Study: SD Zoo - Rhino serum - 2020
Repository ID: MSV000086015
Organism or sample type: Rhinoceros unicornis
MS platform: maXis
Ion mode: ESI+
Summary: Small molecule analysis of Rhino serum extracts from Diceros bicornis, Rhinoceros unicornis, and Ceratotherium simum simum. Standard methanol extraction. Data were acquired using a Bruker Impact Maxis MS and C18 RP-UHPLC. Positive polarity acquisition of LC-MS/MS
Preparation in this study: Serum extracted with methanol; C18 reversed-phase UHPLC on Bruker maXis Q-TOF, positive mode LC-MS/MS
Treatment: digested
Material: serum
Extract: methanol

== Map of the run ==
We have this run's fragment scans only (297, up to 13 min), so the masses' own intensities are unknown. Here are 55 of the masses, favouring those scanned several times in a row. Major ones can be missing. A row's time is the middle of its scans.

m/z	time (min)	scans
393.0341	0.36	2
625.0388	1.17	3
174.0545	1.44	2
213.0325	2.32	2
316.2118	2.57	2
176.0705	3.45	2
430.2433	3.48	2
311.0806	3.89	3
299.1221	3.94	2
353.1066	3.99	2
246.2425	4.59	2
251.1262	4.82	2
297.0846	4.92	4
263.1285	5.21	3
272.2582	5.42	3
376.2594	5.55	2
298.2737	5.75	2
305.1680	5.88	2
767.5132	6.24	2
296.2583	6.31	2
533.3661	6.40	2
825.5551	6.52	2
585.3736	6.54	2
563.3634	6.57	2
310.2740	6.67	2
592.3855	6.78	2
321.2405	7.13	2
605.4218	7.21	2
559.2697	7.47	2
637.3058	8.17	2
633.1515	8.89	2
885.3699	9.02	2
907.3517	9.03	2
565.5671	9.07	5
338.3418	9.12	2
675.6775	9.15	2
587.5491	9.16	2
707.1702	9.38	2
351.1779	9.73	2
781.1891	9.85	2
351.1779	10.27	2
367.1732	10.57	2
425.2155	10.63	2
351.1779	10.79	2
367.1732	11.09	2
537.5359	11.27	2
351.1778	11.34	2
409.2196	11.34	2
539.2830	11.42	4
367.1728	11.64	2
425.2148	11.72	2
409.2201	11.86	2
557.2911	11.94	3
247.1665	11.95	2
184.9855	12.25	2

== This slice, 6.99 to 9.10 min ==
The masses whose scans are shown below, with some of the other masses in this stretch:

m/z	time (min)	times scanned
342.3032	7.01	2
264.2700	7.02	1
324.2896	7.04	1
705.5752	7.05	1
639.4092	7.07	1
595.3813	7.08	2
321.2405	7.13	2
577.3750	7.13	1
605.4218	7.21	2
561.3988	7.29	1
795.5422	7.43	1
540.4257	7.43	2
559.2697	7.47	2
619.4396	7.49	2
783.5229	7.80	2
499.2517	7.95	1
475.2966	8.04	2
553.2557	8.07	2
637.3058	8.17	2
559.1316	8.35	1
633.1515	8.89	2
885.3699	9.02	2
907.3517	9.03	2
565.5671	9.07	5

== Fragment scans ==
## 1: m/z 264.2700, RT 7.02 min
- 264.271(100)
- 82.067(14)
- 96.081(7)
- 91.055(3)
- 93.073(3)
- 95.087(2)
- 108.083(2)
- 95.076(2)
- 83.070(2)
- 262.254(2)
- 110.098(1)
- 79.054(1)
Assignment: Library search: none. No formula scored well. Low-mass fragments fit 96.081 C6H10N+, 79.054 C6H7+.

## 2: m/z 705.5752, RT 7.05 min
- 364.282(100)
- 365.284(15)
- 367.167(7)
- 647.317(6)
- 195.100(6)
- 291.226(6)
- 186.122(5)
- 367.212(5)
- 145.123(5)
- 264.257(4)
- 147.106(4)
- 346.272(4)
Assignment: A weak lead: Cer 20:1;O2, C20H39NO3, [2M+Na]+. Another ion of the same compound would help confirm this.
Annotated peaks:
- 145.123 C8H17O2+
- 291.226 C14H31N2O4+
- 346.272 C20H37NNaO2+
- 364.282 C20H39NNaO3+
- 367.212 C20H31O6+

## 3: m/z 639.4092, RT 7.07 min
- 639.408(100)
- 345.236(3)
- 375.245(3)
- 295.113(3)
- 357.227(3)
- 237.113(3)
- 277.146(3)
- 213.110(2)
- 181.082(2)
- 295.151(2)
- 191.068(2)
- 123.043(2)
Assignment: Ion formula probably C33H60NaO10+. A better scan would help confirm this.

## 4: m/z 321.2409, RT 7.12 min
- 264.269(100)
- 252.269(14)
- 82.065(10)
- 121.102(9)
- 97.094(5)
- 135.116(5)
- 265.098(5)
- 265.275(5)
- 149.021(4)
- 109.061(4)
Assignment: Ion formula probably C18H34NaO3+. Another ion of the same compound would help confirm this. Some main peaks are unassigned, so the spectrum may be mixed.

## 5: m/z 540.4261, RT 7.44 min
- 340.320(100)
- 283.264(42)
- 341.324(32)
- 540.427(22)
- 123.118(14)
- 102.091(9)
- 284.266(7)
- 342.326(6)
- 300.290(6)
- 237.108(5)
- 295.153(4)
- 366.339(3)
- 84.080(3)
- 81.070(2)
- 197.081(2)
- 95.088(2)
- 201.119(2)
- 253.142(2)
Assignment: Ion C31H58NO6+, likely [M+H]+ of C31H57NO6; structure open. Class: Fatty Acyls.
Annotated peaks:
- 102.091 C5H12NO+
- 123.118 C9H15+
- 283.264 C18H35O2+
- 295.153 C16H23O5+
- 300.290 C18H38NO2+
- 340.320 C21H42NO2+
- 540.427 C31H58NO6+ precursor
Chance of each structure for C31H57NO6 [M+H]+:
- 23% CCCCCCCCCCCCCCCC(=O)OCCN1C(C)(C)CC(OC(=O)CCC(=O)O)CC1(C)C (in silico)
- 77% other

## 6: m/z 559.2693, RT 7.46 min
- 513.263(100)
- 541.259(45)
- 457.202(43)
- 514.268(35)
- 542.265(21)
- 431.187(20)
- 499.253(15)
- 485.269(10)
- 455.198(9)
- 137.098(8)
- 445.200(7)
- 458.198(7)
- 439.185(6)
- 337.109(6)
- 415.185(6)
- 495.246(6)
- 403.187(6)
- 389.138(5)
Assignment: Ion formula probably C34H39O7+.
Annotated peaks:
- 389.138 C24H21O5+
- 431.187 C27H27O5+
- 445.200 C28H29O5+
- 457.202 C29H29O5+
- 485.269 C32H37O4+ (loss of C2H2O3)
- 513.263 C33H37O5+ (loss of CH2O2)
- 541.259 C34H37O6+ (loss of H2O)
Chance of each structure for C34H38O7 [M+H]+:
- 22% CC1(C)CCCC2(C)C3=CC(=O)C(=O)C(=C4C(=O)C5C(C)(C)CCCC5(C)c5cc(O)c(O)cc54)C3=C(O)C(O)=C12
- 6% CC(=O)C1=C(O)C2(O)C(=O)C3=C(O)c4c(O)ccc(-c5ccc(C(C)C)cc5)c4CC3(C)CC2(C)C(C(C)C)C1=O
- 72% other

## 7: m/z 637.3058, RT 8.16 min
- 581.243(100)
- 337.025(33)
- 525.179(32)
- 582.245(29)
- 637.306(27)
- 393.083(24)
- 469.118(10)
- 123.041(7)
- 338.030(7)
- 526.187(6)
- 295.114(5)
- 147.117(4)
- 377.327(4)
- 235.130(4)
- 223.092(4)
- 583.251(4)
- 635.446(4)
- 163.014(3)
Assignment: Ion formula probably C33H51O8P2+.
Annotated peaks:
- 147.117 C11H15+
- 377.327 C21H45O5+
- 469.118 C21H27O8P2+
- 525.179 C25H35O8P2+
- 581.243 C29H43O8P2+ (loss of C4H8)
- 637.306 C33H51O8P2+ precursor
Chance of each structure for C33H50O8P2 [M+H]+:
- 47% CC(C)(C)c1ccc(OP2(=O)OCC3(CO2)COP(=O)(Oc2ccc(C(C)(C)C)cc2C(C)(C)C)OC3)c(C(C)(C)C)c1
- 53% other

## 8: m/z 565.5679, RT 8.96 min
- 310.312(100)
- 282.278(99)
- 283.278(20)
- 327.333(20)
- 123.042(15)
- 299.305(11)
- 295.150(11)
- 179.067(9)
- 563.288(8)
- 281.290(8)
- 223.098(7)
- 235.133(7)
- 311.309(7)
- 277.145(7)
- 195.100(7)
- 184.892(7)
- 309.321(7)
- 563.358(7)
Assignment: Composition C36H73N2O2+; not identified further. A better scan would help confirm this.

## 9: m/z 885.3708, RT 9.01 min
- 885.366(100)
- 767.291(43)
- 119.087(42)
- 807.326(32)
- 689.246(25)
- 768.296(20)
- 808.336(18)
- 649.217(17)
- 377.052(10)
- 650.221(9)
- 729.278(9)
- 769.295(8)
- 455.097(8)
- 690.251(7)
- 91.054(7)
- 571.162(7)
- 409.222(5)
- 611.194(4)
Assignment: Tentatively CC(C)(c1ccccc1)c1ccc(OP2(=O)OCC3(CO2)COP(=O)(Oc2ccc(C(C)(C)c4ccccc4)cc2C(C)(C)c2ccccc2)OC3)c(C(C)(C)c2ccccc2)c1 (C53H58O8P2, [M+H]+).

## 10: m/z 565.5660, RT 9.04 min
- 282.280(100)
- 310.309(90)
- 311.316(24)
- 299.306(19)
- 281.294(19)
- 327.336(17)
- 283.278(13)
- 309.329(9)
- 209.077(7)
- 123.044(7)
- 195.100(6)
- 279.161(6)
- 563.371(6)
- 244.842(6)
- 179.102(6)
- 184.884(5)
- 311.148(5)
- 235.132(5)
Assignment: [M+H]+ of C36H72N2O2; probably N-[2-(hexadecanoylamino)ethyl]octadecanamide, CCCCCCCCCCCCCCCCCC(=O)NCCNC(=O)CCCCCCCCCCCCCCC or a near isomer.
Annotated peaks:
- 123.044 C7H7O2+
- 281.294 C18H37N2+
- 282.280 C18H36NO+
- 299.306 C18H39N2O+
- 310.309 C20H40NO+
- 327.336 C20H43N2O+

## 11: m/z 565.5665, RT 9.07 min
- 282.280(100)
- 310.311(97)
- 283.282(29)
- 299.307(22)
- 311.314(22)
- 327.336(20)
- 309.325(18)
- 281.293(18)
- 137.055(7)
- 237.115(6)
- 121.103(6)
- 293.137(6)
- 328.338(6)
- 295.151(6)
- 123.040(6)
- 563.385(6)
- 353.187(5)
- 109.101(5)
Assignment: [M+H]+ of C36H72N2O2; probably N-[2-(hexadecanoylamino)ethyl]octadecanamide, CCCCCCCCCCCCCCCCCC(=O)NCCNC(=O)CCCCCCCCCCCCCCC or a near isomer. Class: Fatty Acyls. A better scan would help confirm this.
Annotated peaks:
- 109.101 C8H13+
- 282.280 C18H36NO+
- 310.311 C20H40NO+
- 327.336 C20H43N2O+

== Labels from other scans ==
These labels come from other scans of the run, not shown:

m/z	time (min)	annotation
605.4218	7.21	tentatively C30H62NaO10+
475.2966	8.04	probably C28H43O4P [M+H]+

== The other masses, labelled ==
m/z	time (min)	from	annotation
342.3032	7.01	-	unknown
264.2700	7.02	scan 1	unknown
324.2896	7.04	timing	probably [M+H-H2O]+ of the molecule that gives 705.5752 (tentatively Cer 20:1;O2)
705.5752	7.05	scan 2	tentatively Cer 20:1;O2, C20H39NO3 [2M+Na]+
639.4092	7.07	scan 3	tentatively C33H60NaO10+
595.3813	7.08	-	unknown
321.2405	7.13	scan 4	tentatively C18H34NaO3+ (the spectrum may be mixed)
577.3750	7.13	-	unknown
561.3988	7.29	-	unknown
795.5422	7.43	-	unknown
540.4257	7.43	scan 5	probably C31H57NO6 [M+H]+
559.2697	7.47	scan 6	tentatively C34H39O7+
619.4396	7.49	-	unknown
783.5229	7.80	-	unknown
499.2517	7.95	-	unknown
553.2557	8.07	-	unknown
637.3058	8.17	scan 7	tentatively C33H51O8P2+
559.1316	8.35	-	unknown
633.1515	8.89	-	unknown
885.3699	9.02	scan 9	tentatively CC(C)(c1ccccc1)c1ccc(OP2(=O)OCC3(CO2)COP(=O)(Oc2ccc(C(C)(C)c4ccccc4)cc2C(C)(C)c2ccccc2)OC3)c(C(C)(C)c2ccccc2)c1, C53H58O8P2 [M+H]+, usually a lab contaminant
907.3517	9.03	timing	probably [M+Na]+ of the molecule that gives 885.3699 (C53H58O8P2), usually a lab contaminant
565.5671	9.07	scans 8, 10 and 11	likely N-[2-(hexadecanoylamino)ethyl]octadecanamide or an isomer, C36H72N2O2 [M+H]+, usually a lab contaminant

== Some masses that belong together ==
- At 7.05 min, 2 masses probably come from one molecule, tentatively Cer 20:1;O2 (C20H39NO3): 705.5752 [2M+Na]+ and 324.2896 [M+H-H2O]+.
- At 9.02 min, 2 masses probably come from one molecule, tentatively CC(C)(c1ccccc1)c1ccc(OP2(=O)OCC3(CO2)COP(=O)(Oc2ccc(C(C)(C)c4ccccc4)cc2C(C)(C)c2ccccc2)OC3)c(C(C)(C)c2ccccc2)c1 (C53H58O8P2), usually a lab contaminant: 885.3699 [M+H]+ and 907.3517 [M+Na]+.